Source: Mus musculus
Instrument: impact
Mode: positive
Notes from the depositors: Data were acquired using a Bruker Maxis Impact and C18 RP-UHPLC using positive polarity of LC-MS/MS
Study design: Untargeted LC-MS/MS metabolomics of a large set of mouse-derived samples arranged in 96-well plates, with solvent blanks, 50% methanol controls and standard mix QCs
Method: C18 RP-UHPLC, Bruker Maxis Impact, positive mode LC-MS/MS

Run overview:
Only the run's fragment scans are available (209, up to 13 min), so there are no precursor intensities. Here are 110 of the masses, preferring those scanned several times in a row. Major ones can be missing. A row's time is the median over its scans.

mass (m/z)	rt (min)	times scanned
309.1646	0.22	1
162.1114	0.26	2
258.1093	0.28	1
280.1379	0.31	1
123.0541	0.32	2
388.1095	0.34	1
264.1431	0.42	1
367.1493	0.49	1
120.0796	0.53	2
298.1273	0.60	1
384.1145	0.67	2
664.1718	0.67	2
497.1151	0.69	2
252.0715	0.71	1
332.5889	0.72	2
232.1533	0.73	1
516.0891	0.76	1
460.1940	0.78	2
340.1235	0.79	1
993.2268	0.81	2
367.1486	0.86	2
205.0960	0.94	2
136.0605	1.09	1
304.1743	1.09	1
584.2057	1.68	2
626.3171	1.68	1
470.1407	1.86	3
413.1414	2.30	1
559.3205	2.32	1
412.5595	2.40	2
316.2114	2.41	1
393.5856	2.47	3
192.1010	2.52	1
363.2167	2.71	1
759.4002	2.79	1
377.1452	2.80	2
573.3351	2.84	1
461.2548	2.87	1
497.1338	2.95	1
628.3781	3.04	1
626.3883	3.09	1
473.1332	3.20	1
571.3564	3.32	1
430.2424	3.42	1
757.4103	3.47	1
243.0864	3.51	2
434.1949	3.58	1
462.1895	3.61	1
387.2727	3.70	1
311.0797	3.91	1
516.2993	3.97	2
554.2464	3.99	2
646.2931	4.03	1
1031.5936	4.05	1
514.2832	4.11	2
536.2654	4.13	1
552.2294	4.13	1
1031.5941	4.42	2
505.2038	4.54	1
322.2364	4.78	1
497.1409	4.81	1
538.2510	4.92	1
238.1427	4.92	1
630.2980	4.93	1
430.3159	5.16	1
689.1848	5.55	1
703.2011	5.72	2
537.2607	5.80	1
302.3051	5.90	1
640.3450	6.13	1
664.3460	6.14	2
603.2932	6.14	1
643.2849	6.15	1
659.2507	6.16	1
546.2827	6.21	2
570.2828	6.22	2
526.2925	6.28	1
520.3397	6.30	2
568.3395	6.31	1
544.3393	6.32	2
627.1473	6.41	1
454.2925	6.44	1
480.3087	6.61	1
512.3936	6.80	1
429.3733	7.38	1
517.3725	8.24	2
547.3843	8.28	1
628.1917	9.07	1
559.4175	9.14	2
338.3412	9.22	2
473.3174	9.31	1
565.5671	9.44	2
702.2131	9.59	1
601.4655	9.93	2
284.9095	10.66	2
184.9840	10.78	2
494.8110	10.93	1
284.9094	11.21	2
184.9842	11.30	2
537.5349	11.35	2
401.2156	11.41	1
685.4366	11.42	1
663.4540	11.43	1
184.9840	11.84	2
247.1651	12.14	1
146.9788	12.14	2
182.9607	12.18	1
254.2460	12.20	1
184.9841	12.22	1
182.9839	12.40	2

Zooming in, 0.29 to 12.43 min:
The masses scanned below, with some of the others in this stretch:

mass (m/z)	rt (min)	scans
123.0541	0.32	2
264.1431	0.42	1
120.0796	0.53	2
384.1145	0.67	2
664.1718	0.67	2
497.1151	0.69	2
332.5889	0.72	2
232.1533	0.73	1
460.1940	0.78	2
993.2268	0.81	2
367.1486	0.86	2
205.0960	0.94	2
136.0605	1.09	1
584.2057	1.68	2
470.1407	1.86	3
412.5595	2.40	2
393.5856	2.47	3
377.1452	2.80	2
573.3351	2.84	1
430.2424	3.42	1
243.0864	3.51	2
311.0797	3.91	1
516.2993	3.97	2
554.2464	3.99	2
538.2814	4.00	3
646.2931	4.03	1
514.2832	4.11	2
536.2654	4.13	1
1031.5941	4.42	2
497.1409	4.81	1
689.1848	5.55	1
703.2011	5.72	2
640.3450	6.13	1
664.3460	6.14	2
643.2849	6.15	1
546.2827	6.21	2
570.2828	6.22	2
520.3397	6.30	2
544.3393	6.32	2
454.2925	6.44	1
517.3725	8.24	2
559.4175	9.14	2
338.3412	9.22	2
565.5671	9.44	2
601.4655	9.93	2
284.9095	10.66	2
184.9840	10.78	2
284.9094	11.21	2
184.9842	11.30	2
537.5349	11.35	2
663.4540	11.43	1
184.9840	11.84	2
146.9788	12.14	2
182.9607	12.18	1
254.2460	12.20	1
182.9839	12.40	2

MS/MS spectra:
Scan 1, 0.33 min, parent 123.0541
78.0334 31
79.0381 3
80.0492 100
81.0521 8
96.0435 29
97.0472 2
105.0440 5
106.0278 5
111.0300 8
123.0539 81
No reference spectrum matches. Formula: undetermined. Neutral losses: HCN to 96.0435. Low-mass fragments fit 80.0492 C5H6N+, 78.0334 C5H4N+.

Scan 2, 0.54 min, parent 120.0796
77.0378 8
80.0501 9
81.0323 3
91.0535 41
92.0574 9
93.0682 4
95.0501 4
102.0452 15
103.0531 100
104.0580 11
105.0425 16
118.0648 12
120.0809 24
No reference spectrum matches. Formula: undetermined. Neutral losses: NH3 to 103.0531. Low-mass fragments fit 118.0648 C8H8N+, 103.0531 C8H7+, 91.0535 C7H7+, 77.0378 C6H5+. Possible markers: 91.0535 (benzyl or tropylium).

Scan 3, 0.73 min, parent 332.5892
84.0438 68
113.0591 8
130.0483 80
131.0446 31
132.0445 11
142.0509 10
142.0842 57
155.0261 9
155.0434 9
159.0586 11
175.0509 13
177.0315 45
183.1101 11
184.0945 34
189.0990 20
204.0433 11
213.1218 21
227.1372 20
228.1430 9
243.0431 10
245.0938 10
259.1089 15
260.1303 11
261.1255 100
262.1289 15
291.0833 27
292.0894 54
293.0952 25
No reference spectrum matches. Formula: undetermined. Low-mass fragments fit 130.0483 C5H8NO3+, 113.0591 C6H9O2+, 84.0438 C4H6NO+. Possible markers: 84.0438 (glutamate or glutamine fragment).

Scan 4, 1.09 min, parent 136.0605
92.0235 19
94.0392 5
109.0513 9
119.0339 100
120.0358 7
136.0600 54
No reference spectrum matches. Formula candidates: C4H10NO4+ 0.72. Neutral losses: NH3 to 119.0339.

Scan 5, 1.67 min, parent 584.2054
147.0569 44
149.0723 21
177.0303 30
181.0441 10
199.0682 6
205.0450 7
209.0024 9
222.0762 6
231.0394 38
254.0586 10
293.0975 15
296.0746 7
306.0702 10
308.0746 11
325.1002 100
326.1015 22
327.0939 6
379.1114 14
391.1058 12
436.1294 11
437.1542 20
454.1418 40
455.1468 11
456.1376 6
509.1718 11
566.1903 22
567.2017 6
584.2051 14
Best ion formula, uncertain: C21H38N5O10S2+.
Fragment ions:
147.0569 = C5H11N2OS+
149.0723 = C5H13N2OS+
222.0762 = C12H8N5+
231.0394 = C11H7N2O4+
509.1718 = C19H33N4O8S2+ (loss of C2H5NO2)
566.1903 = C21H36N5O9S2+ (loss of H2O)
584.2051 = C21H38N5O10S2+ (precursor)

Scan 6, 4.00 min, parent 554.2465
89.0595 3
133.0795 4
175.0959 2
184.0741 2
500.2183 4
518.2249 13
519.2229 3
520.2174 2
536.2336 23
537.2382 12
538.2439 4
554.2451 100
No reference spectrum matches. Formula: undetermined. Neutral losses: H2O to 536.2336. Low-mass fragments fit 89.0595 C4H9O2+.

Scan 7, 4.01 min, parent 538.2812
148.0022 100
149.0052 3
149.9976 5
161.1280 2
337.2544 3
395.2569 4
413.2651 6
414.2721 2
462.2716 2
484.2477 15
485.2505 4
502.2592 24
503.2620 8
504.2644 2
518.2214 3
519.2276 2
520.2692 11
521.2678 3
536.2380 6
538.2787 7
C26H45NNaO7S+; most likely C26H45NO7S as [M+Na]+. No structure assigned. Likely class: Steroids and steroid derivatives.
Fragment ions:
149.9976 = C5H5NNaOS+
520.2692 = C26H43NNaO6S+ (loss of H2O)
538.2787 = C26H45NNaO7S+ (precursor)

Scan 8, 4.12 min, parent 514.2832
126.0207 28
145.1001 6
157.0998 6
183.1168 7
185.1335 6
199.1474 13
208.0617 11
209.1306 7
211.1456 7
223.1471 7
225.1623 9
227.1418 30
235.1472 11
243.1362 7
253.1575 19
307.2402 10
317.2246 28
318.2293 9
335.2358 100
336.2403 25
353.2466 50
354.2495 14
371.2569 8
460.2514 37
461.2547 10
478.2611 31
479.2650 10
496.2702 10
[M+H]+ of C26H43NO7S, probably 7-oxo-taurodeoxycholate, CC(CCC(=O)NCCS(=O)(=O)O)C1CCC2C3C(=O)CC4CC(O)CCC4(C)C3CC(O)C12C. Likely class: Steroids and steroid derivatives.
Fragment ions:
126.0207 = C2H8NO3S+
145.1001 = C11H13+
157.0998 = C12H13+
185.1335 = C11H21S+
199.1474 = C15H19+
208.0617 = C7H14NO4S+
209.1306 = C16H17+
211.1456 = C16H19+
223.1471 = C17H19+
225.1623 = C17H21+
227.1418 = C16H19O+
235.1472 = C18H19+
243.1362 = C16H19O2+
253.1575 = C18H21O+
307.2402 = C23H31+
317.2246 = C24H29+
335.2358 = C24H31O+
478.2611 = C26H40NO5S+ (loss of 2 H2O)
496.2702 = C26H42NO6S+ (loss of H2O)
Candidates for C26H43NO7S [M+H]+, with the chance of each:
7-oxo-taurodeoxycholate, CC(CCC(=O)NCCS(=O)(=O)O)C1CCC2C3C(=O)CC4CC(O)CCC4(C)C3CC(O)C12C (0.70)
not listed (0.30)

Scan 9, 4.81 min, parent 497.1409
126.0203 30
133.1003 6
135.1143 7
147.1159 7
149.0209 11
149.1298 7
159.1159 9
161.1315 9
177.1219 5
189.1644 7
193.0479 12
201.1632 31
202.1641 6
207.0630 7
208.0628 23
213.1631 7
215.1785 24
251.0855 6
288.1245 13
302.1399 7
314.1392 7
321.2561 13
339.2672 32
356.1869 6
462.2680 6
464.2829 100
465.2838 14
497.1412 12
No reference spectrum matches. Formula: undetermined. Low-mass fragments fit 161.1315 C12H17+, 159.1159 C12H15+, 147.1159 C11H15+, 133.1003 C10H13+.

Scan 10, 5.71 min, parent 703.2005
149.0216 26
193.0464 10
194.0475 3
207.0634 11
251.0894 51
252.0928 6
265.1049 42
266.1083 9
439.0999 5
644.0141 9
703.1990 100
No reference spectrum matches. Formula candidates: C35H36NaO14+ 0.11.

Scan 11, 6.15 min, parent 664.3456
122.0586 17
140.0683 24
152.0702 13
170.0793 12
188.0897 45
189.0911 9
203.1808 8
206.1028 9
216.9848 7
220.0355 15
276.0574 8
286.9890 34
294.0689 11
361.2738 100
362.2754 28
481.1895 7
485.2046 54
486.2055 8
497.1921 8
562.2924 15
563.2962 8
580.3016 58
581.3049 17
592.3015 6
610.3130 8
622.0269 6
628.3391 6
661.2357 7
C31H55NO12P+; most likely C31H54NO12P as [M+H]+. No structure assigned.
Fragment ions:
122.0586 = C7H8NO+
152.0702 = C8H10NO2+
170.0793 = C8H12NO3+
188.0897 = C8H14NO4+
220.0355 = C7H11NO5P+
361.2738 = C26H35N+•
562.2924 = C23H49NO12P+
580.3016 = C30H47NO8P+
592.3015 = C31H47NO8P+
610.3130 = C31H49NO9P+ (loss of 3 H2O)
Candidates for C31H54NO12P [M+H]+, with the chance of each:
CCCCCC=CCC=CCC=CCC=CCCCC(=O)OC(CO)COP(=O)(O)OCCNCC1(O)OCC(O)C(O)C1O (in silico) (0.13)
CCCCCC=CCC=CCC=CCC=CCCCC(=O)OCC(O)COP(=O)(O)OCCNCC1(O)OCC(O)C(O)C1O (in silico) (0.06)
not listed (0.81)

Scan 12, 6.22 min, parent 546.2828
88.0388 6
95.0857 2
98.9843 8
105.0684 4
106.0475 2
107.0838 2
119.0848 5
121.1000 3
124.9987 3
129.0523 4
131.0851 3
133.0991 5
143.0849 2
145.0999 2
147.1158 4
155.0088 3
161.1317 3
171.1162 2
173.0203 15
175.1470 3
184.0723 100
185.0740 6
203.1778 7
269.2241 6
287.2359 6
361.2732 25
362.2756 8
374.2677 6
Tentatively the lipid LPS 20:4 (C26H44NO9P, [M+H]+).
Fragment ions:
88.0388 = C3H6NO2+
98.9843 = H4O4P+
119.0848 = C9H11+
173.0203 = C3H10O6P+
184.0723 = C5H15NO4P+
203.1778 = C15H23+
269.2241 = C20H29+
287.2359 = C20H31O+
361.2732 = C23H37O3+
374.2677 = C23H36NO3+

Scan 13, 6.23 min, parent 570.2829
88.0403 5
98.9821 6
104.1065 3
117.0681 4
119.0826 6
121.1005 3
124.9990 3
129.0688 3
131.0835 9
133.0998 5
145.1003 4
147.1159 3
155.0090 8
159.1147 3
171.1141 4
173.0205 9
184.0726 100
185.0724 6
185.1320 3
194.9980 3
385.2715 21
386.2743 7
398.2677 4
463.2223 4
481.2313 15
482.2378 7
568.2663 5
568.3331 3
Likely the lipid LPS 22:6 (C28H44NO9P, [M+H]+).
Fragment ions:
117.0681 = C9H9+
133.0998 = C10H13+
145.1003 = C11H13+
155.0090 = C3H8O5P+
173.0205 = C3H10O6P+
184.0726 = C5H15NO4P+
385.2715 = C25H37O3+
481.2313 = C25H38O7P+ (loss of C3H7NO2)

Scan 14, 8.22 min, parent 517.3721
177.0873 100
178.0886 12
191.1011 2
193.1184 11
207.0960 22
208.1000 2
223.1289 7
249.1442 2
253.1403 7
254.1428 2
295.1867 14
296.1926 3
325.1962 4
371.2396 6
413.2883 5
Best ion formula, uncertain: C24H49N6O6+.
Fragment ions:
177.0873 = C7H9N6+
193.1184 = C8H13N6+
207.0960 = C7H15N2O5+
223.1289 = C9H15N6O+
Candidates for C24H48N6O6 [M+H]+, with the chance of each:
CCCCOCN(COC)c1nc(N(COC)COCCCC)nc(N(COC)COCCCC)n1 (0.16)
not listed (0.84)

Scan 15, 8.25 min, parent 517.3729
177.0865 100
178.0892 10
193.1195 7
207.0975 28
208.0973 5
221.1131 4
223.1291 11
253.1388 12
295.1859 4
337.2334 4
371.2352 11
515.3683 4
Best ion formula, uncertain: C24H49N6O6+.
Fragment ions:
207.0975 = C8H11N6O+
223.1291 = C9H15N6O+
295.1859 = C12H27N2O6+
371.2352 = C16H31N6O4+
Candidates for C24H48N6O6 [M+H]+, with the chance of each:
CCCCOCN(COC)c1nc(N(COC)COCCCC)nc(N(COC)COCCCC)n1 (0.16)
not listed (0.84)

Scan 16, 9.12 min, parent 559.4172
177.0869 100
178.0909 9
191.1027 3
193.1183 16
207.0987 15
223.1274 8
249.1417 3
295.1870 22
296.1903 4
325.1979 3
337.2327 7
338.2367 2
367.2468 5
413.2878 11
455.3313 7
Best ion formula, uncertain: C27H55N6O6+.
Fragment ions:
177.0869 = C7H9N6+
193.1183 = C8H13N6+
207.0987 = C10H13N3O2+•
337.2327 = C15H33N2O6+
367.2468 = C21H35O5+
Candidates for C27H54N6O6 [M+H]+, with the chance of each:
CC(C)OCN(COC(C)C)c1nc(N(COC(C)C)COC(C)C)nc(N(COC(C)C)COC(C)C)n1 (0.45)
not listed (0.55)

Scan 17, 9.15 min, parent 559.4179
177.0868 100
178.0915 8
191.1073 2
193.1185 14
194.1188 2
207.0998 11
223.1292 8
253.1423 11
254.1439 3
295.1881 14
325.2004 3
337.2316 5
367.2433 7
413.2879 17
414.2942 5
Best ion formula, uncertain: C27H55N6O6+.
Fragment ions:
177.0868 = C7H9N6+
193.1185 = C8H13N6+
207.0998 = C12H15O3+
223.1292 = C9H15N6O+
337.2316 = C15H33N2O6+
Candidates for C27H54N6O6 [M+H]+, with the chance of each:
CC(C)OCN(COC(C)C)c1nc(N(COC(C)C)COC(C)C)nc(N(COC(C)C)COC(C)C)n1 (0.45)
not listed (0.55)

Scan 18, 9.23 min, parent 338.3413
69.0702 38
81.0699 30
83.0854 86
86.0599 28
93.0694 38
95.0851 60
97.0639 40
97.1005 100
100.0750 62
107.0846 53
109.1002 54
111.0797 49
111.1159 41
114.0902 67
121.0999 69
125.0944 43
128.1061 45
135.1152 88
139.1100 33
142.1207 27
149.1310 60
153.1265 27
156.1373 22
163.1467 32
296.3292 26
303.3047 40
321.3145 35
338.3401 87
C22H44NO+; most likely C22H43NO as [M+H]+. No structure assigned. Likely class: Fatty Acyls.
Fragment ions:
69.0702 = C5H9+
81.0699 = C6H9+
83.0854 = C6H11+
86.0599 = C4H8NO+
93.0694 = C7H9+
95.0851 = C7H11+
97.0639 = C6H9O+
97.1005 = C7H13+
100.0750 = C5H10NO+
107.0846 = C8H11+
109.1002 = C8H13+
111.0797 = C7H11O+
111.1159 = C8H15+
114.0902 = C6H12NO+
121.0999 = C9H13+
125.0944 = C8H13O+
128.1061 = C7H14NO+
135.1152 = C10H15+
139.1100 = C9H15O+
142.1207 = C8H16NO+
149.1310 = C11H17+
153.1265 = C10H17O+
156.1373 = C9H18NO+
163.1467 = C12H19+
296.3292 = C20H42N+ (loss of C2H2O)
321.3145 = C22H41O+ (loss of NH3)
338.3401 = C22H44NO+ (precursor)

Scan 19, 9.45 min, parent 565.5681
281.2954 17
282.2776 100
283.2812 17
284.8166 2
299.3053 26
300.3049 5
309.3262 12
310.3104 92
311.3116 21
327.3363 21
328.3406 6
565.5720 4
Best ion formula, uncertain: C36H73N2O2+. The call may need more than this one scan.

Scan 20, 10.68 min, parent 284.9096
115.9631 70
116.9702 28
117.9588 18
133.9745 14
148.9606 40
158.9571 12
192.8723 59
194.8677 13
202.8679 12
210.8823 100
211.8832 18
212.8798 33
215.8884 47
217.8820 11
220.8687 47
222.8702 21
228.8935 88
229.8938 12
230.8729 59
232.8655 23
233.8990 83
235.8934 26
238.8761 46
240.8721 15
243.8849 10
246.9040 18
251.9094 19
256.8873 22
Reads as inorganic or metal-containing ion.

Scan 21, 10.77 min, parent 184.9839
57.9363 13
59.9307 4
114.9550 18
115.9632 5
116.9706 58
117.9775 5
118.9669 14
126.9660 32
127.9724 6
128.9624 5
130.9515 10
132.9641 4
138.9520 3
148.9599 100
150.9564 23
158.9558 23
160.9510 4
Reads as inorganic or metal-containing ion.

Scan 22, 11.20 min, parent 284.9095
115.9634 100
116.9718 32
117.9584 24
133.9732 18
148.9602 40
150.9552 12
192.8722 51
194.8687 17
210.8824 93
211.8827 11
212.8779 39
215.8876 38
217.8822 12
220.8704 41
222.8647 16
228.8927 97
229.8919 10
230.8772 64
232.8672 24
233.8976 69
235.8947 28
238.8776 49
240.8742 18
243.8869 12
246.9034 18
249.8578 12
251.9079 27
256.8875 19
Reads as inorganic or metal-containing ion.

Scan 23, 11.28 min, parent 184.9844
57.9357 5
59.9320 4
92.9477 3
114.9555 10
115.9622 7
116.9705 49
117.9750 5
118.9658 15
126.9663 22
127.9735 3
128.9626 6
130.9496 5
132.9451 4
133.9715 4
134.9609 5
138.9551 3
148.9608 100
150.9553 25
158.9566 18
Reads as inorganic or metal-containing ion.

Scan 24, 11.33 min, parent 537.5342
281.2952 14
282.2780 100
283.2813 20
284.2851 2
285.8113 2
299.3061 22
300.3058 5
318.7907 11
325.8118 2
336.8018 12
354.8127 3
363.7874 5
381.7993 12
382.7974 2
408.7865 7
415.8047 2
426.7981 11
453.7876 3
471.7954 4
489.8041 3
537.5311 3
Tentatively N-[2-(hexadecanoylamino)ethyl]hexadecanamide, CCCCCCCCCCCCCCCC(=O)NCCNC(=O)CCCCCCCCCCCCCCC or a related isomer (C34H68N2O2, [M+H]+).

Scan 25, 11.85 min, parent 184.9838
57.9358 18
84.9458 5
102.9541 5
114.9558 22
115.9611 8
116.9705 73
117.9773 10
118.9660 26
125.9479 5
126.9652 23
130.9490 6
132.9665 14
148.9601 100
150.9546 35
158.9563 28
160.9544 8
Reads as inorganic or metal-containing ion.

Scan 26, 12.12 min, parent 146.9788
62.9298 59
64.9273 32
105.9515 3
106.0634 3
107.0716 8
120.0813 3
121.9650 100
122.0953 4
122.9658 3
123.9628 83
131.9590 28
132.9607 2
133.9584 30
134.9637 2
Reads as inorganic or metal-containing ion.

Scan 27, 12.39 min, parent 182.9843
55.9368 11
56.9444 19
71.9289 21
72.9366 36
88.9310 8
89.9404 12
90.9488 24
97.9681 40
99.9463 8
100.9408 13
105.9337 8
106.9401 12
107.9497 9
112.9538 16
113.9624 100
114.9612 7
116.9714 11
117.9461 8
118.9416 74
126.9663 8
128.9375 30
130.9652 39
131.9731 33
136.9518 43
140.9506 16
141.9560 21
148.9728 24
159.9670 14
Reads as inorganic or metal-containing ion.

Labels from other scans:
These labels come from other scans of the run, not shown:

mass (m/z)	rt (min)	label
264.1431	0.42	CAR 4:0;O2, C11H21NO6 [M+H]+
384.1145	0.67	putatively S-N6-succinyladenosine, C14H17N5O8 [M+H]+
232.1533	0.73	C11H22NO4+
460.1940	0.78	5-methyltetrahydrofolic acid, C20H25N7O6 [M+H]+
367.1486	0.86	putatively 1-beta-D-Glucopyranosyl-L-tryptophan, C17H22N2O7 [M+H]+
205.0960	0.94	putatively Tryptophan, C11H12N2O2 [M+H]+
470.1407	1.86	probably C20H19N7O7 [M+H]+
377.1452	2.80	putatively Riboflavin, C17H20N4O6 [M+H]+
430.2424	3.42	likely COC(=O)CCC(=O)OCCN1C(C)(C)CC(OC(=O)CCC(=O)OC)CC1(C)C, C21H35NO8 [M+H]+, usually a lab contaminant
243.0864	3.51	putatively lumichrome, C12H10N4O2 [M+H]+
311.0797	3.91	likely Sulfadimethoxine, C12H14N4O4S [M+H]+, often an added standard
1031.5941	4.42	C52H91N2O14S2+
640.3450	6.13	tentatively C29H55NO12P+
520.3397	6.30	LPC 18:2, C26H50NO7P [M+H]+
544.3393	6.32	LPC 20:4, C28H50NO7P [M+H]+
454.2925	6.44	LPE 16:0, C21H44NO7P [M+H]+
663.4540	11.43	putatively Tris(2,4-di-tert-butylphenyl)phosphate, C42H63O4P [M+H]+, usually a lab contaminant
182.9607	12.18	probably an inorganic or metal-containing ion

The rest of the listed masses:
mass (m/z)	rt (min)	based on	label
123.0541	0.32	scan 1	unknown
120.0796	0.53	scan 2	unknown
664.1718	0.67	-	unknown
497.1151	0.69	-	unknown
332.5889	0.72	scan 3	unknown
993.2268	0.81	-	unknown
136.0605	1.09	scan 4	unknown
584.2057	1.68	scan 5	tentatively C21H38N5O10S2+
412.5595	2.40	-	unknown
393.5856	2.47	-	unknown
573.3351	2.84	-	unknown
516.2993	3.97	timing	probably [M+H]+ of the molecule that gives 538.2814 (C26H45NO7S)
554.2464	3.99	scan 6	unknown
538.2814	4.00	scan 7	probably C26H45NO7S [M+Na]+
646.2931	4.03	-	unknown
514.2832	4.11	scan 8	likely 7-oxo-taurodeoxycholate, C26H43NO7S [M+H]+
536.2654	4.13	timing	probably [M+Na]+ of the molecule that gives 514.2832 (likely 7-oxo-taurodeoxycholate)
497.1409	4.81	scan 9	unknown
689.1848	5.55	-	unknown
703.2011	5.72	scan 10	unknown
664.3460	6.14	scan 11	probably C31H54NO12P [M+H]+
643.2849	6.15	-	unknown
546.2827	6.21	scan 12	tentatively LPS 20:4, C26H44NO9P [M+H]+
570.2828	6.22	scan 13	likely LPS 22:6, C28H44NO9P [M+H]+
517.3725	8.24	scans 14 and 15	tentatively C24H49N6O6+
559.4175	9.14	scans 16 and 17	tentatively C27H55N6O6+
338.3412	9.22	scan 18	probably C22H43NO [M+H]+
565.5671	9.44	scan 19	tentatively C36H73N2O2+
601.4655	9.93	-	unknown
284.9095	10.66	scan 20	probably an inorganic or metal-containing ion
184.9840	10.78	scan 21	probably an inorganic or metal-containing ion
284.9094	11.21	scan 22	probably an inorganic or metal-containing ion
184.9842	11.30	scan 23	probably an inorganic or metal-containing ion
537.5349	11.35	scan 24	tentatively N-[2-(hexadecanoylamino)ethyl]hexadecanamide or an isomer, C34H68N2O2 [M+H]+, usually a lab contaminant
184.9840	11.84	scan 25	probably an inorganic or metal-containing ion
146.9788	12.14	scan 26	probably an inorganic or metal-containing ion
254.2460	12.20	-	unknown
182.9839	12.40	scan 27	probably an inorganic or metal-containing ion

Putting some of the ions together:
- At 4.00 min, 2 masses probably come from one molecule, C26H45NO7S: 538.2814 [M+Na]+ and 516.2993 [M+H]+.
- At 4.11 min, 2 masses probably come from one molecule, likely 7-oxo-taurodeoxycholate (C26H43NO7S): 514.2832 [M+H]+ and 536.2654 [M+Na]+.